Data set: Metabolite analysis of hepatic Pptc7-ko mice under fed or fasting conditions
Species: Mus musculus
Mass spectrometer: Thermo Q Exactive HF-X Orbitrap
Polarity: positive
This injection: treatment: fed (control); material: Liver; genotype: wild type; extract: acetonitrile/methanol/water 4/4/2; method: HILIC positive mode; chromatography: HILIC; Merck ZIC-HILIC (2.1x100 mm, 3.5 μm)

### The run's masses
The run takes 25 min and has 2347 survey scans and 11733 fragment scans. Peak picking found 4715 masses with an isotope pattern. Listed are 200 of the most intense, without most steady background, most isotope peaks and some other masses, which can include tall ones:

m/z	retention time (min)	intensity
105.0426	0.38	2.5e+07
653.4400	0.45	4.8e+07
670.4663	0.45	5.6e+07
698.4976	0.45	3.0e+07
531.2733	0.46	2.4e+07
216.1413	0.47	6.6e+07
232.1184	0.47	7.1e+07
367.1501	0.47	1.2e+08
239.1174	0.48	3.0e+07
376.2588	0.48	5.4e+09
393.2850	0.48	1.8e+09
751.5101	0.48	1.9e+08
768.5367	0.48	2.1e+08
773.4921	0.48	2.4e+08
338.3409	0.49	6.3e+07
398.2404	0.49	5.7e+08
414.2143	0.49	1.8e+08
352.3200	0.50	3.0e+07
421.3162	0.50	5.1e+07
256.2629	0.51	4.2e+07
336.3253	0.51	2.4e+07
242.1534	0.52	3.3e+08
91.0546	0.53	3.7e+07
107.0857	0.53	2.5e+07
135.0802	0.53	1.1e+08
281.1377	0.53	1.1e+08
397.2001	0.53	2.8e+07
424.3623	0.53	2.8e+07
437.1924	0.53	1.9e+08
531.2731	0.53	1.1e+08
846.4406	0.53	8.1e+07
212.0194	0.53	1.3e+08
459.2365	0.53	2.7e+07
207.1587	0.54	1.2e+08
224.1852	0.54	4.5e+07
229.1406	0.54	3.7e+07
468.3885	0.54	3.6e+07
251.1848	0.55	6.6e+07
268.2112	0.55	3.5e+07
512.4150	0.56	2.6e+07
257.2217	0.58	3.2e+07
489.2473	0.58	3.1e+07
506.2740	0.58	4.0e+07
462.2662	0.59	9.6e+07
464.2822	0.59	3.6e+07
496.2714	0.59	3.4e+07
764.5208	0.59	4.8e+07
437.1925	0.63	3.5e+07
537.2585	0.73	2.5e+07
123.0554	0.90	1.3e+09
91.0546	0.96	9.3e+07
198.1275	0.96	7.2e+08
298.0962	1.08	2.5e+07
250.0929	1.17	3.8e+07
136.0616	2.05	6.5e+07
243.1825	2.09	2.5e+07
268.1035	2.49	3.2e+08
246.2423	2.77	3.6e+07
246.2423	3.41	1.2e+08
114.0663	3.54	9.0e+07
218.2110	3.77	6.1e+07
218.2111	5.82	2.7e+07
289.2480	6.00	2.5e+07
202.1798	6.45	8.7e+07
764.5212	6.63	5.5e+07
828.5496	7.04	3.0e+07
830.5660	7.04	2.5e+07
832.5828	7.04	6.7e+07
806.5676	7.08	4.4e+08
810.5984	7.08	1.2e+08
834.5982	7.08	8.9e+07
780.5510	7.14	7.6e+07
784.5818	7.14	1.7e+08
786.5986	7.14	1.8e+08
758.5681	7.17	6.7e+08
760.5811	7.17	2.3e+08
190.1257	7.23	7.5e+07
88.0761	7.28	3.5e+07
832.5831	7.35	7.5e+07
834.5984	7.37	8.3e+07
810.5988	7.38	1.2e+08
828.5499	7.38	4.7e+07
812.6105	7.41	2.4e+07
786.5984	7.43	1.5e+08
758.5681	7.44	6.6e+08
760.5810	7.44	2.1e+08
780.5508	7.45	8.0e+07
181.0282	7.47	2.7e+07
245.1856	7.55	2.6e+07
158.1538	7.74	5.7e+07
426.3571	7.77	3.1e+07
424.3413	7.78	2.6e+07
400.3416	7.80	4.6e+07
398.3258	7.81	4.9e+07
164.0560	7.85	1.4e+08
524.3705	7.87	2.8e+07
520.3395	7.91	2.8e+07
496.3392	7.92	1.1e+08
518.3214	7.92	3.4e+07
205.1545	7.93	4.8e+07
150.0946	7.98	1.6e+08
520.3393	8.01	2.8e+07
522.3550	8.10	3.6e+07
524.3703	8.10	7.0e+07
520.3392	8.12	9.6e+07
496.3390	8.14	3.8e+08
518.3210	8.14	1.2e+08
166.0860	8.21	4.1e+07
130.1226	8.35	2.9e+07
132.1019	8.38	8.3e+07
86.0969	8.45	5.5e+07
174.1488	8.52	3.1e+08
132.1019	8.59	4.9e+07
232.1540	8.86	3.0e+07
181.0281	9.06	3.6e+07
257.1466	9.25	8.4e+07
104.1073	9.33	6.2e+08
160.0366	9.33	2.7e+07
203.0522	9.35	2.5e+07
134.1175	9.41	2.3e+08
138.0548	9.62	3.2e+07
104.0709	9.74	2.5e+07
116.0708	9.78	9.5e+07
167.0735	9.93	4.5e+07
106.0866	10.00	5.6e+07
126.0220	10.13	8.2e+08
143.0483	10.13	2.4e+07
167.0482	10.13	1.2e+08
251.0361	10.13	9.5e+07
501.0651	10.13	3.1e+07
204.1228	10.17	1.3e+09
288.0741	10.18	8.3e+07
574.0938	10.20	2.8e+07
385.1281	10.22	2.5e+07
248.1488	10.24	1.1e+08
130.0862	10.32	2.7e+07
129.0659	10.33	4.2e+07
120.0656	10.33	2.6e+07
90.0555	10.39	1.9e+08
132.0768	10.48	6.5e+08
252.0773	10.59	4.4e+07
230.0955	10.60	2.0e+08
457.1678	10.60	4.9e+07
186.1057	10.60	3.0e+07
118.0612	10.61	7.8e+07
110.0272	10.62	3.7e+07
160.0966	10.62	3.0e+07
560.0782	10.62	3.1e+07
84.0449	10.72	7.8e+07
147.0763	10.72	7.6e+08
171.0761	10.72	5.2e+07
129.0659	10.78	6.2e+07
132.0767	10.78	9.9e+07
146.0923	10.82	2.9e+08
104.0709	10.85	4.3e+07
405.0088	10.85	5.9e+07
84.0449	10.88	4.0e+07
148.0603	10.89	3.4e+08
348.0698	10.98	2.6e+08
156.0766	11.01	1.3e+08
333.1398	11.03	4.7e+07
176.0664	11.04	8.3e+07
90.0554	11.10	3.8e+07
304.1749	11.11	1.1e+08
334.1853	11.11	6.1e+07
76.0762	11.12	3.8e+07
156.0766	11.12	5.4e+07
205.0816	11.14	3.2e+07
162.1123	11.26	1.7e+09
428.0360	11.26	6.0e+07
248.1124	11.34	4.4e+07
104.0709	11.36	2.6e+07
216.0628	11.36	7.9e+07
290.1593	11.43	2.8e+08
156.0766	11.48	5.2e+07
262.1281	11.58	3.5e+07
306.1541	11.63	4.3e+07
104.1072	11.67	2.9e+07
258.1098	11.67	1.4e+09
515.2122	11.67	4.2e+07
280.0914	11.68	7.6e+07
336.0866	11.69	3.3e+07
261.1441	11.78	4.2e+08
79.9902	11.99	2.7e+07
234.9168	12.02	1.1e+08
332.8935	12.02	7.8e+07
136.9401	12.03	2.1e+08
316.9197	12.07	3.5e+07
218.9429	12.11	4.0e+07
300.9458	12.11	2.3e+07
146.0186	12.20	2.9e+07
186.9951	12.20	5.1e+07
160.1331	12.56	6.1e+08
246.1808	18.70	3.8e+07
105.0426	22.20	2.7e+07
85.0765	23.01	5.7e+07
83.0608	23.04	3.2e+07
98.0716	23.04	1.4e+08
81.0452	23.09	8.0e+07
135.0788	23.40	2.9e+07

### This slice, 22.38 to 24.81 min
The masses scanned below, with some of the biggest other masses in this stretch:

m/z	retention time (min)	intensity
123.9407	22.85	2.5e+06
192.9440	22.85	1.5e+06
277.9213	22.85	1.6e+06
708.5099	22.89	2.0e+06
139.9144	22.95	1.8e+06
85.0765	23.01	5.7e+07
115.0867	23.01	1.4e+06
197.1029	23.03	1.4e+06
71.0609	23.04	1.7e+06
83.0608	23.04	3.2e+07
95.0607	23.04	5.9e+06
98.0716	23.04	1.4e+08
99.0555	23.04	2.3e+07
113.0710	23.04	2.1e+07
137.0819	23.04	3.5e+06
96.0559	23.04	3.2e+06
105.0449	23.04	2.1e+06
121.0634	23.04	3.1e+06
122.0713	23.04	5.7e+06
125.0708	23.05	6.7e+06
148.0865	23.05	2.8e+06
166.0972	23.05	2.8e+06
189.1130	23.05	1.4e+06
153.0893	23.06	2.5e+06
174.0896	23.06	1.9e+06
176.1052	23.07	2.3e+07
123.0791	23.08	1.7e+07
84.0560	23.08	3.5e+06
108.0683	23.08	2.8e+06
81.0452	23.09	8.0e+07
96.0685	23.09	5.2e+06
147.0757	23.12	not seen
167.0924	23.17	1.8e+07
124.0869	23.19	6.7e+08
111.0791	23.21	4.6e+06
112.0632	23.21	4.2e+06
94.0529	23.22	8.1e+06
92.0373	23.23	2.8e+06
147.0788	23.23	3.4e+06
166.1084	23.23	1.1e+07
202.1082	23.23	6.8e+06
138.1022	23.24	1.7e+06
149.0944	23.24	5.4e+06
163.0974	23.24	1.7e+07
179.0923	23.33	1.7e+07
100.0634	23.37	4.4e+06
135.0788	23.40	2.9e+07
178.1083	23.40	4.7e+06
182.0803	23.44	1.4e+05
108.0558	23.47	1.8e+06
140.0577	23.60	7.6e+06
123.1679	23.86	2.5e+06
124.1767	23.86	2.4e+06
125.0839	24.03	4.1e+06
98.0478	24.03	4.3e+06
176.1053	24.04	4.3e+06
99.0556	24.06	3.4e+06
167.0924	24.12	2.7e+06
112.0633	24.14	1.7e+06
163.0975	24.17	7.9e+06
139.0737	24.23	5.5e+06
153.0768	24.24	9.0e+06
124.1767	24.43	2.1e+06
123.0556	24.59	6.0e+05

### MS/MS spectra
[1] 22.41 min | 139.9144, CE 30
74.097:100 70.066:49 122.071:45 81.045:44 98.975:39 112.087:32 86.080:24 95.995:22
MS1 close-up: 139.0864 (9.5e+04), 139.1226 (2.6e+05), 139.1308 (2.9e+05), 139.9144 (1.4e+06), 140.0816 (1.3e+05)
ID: Not annotated.

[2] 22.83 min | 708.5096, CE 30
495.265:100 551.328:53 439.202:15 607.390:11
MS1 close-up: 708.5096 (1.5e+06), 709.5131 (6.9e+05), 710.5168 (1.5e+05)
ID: Tentative formulas, best first: C44H71NO4P+ 0.15.

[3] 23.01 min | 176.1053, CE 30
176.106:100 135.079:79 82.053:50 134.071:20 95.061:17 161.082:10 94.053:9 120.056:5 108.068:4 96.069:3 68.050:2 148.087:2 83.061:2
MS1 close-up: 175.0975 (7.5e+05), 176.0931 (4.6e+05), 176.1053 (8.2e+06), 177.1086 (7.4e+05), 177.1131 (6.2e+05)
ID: Fragments with one fitting formula: 161.082 C8H9N4+, 134.071 C7H8N3+, 120.056 C6H6N3+.

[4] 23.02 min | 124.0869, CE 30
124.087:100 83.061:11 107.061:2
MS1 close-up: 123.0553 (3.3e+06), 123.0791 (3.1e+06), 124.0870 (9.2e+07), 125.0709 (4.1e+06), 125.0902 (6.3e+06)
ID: Ion formula C6H10N3+; adduct and structure open. A better scan would help confirm this. Confidence 0.97.
Peak assignments:
  124.087: C6H10N3+ (precursor)
  107.061: C6H7N2+
  83.061: C4H7N2+

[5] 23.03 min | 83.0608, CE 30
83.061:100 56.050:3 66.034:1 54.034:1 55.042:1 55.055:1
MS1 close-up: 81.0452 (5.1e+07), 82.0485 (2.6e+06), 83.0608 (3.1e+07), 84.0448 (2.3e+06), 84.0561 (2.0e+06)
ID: Losses from the precursor: NH3 to 66.034, HCN to 56.050.

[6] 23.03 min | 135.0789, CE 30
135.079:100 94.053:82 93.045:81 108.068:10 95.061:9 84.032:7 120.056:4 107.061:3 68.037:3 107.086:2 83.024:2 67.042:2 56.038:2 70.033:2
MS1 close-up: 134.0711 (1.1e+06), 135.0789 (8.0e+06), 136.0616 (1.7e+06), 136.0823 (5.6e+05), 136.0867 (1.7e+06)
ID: Losses from the precursor: HCN to 108.068. Fragments with one fitting formula: 120.056 C6H6N3+, 95.061 C5H7N2+, 93.045 C5H5N2+.

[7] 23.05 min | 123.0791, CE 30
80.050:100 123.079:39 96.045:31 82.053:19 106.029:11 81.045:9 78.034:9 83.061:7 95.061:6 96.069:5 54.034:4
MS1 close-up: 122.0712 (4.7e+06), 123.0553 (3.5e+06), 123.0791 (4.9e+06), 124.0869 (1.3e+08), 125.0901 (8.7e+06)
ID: Fragments with one fitting formula: 95.061 C5H7N2+, 83.061 C4H7N2+, 80.050 C5H6N+, 78.034 C5H4N+.

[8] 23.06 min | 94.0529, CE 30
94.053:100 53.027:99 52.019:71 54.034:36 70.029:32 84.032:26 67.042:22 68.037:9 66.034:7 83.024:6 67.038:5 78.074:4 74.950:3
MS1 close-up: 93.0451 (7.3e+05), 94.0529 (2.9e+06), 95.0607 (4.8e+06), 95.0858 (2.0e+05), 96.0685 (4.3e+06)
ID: Losses from the precursor: HCN to 67.042. Fragments with one fitting formula: 66.034 C4H4N+.

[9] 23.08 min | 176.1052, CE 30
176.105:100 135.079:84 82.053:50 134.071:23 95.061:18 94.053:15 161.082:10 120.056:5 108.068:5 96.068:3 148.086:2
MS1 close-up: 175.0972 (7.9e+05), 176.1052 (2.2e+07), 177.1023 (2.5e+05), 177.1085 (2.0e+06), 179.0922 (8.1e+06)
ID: Fragments with one fitting formula: 161.082 C8H9N4+, 134.071 C7H8N3+, 120.056 C6H6N3+.

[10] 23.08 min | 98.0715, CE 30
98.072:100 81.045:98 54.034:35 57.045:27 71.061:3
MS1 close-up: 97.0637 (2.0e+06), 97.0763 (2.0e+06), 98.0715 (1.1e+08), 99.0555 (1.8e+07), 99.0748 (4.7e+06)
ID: C4H8N3+; most likely C4H7N3 as [M+H]+. No structure assigned. Confidence 0.84.
Peak assignments:
  98.072: C4H8N3+ (precursor)
  81.045: C4H5N2+
  57.045: C2H5N2+
  54.034: C3H4N+

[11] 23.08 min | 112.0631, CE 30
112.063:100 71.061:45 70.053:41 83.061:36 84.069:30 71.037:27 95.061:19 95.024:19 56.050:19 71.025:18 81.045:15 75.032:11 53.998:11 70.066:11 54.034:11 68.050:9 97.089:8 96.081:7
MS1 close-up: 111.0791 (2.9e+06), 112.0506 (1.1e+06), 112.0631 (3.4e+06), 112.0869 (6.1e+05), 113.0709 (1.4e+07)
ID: Losses from the precursor: CO to 84.069, C2H2O to 70.053. Fragments with one fitting formula: 95.061 C5H7N2+, 83.061 C4H7N2+, 81.045 C4H5N2+.

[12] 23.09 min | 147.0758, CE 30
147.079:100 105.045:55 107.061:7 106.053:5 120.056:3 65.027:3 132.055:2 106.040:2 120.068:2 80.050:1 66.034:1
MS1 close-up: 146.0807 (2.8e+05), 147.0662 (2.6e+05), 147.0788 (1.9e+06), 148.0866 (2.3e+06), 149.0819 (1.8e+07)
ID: Unassigned.

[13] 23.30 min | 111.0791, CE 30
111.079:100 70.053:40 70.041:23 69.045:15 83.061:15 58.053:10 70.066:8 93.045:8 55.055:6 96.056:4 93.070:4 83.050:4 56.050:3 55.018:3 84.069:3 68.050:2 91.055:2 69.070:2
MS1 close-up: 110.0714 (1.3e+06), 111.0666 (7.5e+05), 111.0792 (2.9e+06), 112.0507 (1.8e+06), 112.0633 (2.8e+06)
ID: Fragments with one fitting formula: 96.056 C4H6N3+, 93.070 C7H9+, 83.061 C4H7N2+, 69.070 C5H9+.

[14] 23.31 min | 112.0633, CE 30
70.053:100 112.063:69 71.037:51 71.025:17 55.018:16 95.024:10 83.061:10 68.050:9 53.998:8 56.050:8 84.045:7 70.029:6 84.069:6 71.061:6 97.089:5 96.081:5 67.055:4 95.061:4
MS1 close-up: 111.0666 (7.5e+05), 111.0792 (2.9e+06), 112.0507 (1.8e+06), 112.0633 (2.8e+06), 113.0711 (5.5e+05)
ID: Losses from the precursor: C2H2O to 70.053. Fragments with one fitting formula: 84.045 C4H6NO+, 83.061 C4H7N2+, 68.050 C4H6N+.

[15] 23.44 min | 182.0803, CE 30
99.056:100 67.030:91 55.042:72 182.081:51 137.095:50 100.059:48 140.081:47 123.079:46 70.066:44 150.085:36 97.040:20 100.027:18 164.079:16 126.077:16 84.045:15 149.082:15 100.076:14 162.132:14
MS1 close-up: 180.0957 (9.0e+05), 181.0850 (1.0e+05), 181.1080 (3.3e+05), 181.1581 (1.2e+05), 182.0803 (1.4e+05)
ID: Fragments with one fitting formula: 140.081 C6H10N3O+, 100.076 C5H10NO+, 84.045 C4H6NO+. Possible markers: 84.045 (glutamate or glutamine fragment).

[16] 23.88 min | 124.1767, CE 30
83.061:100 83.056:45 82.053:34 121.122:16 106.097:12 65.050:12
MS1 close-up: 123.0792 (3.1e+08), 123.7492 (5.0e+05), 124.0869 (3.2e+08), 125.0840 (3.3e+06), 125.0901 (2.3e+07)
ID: Unknown. The spectrum may be mixed.

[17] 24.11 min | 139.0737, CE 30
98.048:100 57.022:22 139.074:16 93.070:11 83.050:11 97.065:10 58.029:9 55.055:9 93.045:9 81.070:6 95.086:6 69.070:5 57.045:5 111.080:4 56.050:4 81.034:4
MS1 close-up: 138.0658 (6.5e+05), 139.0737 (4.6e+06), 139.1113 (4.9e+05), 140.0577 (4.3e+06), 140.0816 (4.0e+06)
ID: Fragments with one fitting formula: 97.065 C6H9O+, 95.086 C7H11+, 93.070 C7H9+, 93.045 C5H5N2+, 83.050 C5H7O+, 81.070 C6H9+.

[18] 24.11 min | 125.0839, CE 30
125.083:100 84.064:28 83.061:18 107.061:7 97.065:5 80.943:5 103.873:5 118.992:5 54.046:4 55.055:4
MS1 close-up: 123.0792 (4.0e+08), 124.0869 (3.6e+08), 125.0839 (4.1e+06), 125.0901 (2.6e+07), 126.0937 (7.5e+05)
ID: Fragments with one fitting formula: 97.065 C6H9O+, 83.061 C4H7N2+, 55.055 C4H7+. The spectrum may be mixed.

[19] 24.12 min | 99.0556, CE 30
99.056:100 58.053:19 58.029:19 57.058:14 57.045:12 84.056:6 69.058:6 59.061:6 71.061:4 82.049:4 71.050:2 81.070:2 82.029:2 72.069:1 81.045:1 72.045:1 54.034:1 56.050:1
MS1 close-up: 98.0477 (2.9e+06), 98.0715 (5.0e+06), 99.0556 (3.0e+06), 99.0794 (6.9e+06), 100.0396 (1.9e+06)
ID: Losses from the precursor: C2H2O to 57.045. Fragments with one fitting formula: 82.029 C4H4NO+, 81.045 C4H5N2+. The spectrum may be mixed.

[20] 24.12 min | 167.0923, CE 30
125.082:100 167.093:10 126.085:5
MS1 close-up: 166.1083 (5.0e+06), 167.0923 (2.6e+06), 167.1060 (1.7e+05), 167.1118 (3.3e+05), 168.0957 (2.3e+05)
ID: C7H11N4O+; most likely C7H10N4O as [M+H]+. No structure assigned. Confidence 0.78. Class: Organonitrogen compounds.
Possible structures for C7H10N4O [M+H]+ (probability):
  CC(=O)Nc1nc(C)nc(C)n1 (in silico), p=0.09
  CC(=O)Nc1nnc(C)c(C)n1 (in silico), p=0.07
  not listed, p=0.84
Peak assignments:
  167.093: C7H11N4O+ (precursor)
  125.082: C5H9N4+

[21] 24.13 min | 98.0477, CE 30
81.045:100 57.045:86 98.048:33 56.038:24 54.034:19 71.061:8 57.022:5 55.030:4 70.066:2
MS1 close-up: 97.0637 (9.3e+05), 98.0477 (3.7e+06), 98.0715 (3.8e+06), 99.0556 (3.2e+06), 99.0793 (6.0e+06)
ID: Fragments with one fitting formula: 81.045 C4H5N2+. The spectrum may be mixed.

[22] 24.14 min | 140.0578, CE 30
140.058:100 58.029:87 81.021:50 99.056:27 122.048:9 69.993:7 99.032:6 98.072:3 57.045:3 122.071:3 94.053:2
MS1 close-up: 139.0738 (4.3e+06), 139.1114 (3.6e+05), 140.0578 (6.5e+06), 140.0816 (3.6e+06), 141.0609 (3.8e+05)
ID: Losses from the precursor: H2O to 122.048. Fragments with one fitting formula: 99.056 C4H7N2O+.

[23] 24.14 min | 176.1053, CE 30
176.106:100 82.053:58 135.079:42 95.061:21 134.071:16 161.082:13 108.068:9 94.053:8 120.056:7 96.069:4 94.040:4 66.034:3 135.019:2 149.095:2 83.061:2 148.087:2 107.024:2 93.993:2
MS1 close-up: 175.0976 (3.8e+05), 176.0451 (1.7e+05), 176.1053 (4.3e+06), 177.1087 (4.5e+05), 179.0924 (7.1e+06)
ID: Fragments with one fitting formula: 161.082 C8H9N4+, 134.071 C7H8N3+, 120.056 C6H6N3+.

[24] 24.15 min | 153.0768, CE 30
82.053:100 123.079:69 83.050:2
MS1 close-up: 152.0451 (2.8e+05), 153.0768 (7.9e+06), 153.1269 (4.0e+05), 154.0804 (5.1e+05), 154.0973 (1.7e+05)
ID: C6H9N4O+; most likely C6H8N4O as [M+H]+. No structure assigned. Confidence 0.83.
Possible structures for C6H8N4O [M+H]+ (probability):
  2-methyl-5-(nitrosomethyl)pyrimidin-4-amine, Cc1ncc(CN=O)c(N)n1, p=0.08
  N-(2,6-dimethylpyrimidin-4-yl)nitrous amide, Cc1cc(NN=O)nc(C)n1, p=0.04
  not listed, p=0.88

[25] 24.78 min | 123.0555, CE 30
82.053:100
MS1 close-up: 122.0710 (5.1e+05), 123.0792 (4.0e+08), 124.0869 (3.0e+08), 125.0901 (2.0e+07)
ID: Ion formula C6H7N2O+; adduct and structure open. A better scan would help confirm this. Confidence 0.93. The spectrum may be mixed.

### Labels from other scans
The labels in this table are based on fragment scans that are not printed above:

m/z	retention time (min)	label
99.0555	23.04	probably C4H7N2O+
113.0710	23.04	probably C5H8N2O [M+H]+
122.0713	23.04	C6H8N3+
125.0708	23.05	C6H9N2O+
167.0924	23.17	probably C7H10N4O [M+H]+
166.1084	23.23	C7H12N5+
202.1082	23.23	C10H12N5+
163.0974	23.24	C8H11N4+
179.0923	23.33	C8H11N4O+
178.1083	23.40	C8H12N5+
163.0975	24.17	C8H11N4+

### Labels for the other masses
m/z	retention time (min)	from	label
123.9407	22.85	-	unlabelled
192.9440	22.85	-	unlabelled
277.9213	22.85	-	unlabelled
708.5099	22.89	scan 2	unlabelled
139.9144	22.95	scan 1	unlabelled
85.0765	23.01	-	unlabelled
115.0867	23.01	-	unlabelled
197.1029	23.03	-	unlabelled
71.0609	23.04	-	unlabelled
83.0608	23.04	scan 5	unlabelled
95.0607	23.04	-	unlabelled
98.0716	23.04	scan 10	probably C4H7N3 [M+H]+
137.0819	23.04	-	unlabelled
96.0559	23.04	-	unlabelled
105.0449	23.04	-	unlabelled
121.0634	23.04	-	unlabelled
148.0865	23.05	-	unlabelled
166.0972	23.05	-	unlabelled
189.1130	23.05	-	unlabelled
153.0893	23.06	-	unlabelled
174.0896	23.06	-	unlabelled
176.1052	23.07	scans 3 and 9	unlabelled
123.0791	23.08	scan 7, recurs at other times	unlabelled (perhaps background, or a peak's tail)
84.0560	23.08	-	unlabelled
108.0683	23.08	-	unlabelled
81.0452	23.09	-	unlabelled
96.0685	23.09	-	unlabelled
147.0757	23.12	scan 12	unlabelled
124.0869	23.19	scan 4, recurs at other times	probably C6H10N3+ (perhaps background, or a peak's tail)
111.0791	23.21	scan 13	unlabelled
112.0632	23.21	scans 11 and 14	unlabelled
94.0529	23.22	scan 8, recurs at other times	unlabelled (perhaps background, or a peak's tail)
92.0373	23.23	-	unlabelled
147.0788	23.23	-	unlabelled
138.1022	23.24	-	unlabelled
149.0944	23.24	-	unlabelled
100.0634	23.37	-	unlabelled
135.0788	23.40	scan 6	unlabelled
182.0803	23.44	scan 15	unlabelled
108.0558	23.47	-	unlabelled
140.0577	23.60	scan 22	unlabelled
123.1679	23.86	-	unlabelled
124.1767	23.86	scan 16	unlabelled
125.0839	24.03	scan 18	unlabelled
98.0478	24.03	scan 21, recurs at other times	unlabelled (perhaps background, or a peak's tail)
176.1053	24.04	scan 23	unlabelled
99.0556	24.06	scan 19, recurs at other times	unlabelled (perhaps background, or a peak's tail)
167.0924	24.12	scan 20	probably C7H10N4O [M+H]+
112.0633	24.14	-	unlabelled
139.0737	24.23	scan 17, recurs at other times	unlabelled (perhaps background, or a peak's tail)
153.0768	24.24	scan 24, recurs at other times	probably C6H8N4O [M+H]+ (perhaps background, or a peak's tail)
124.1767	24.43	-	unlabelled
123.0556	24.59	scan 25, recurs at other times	probably C6H7N2O+ (the spectrum may be mixed) (perhaps background, or a peak's tail)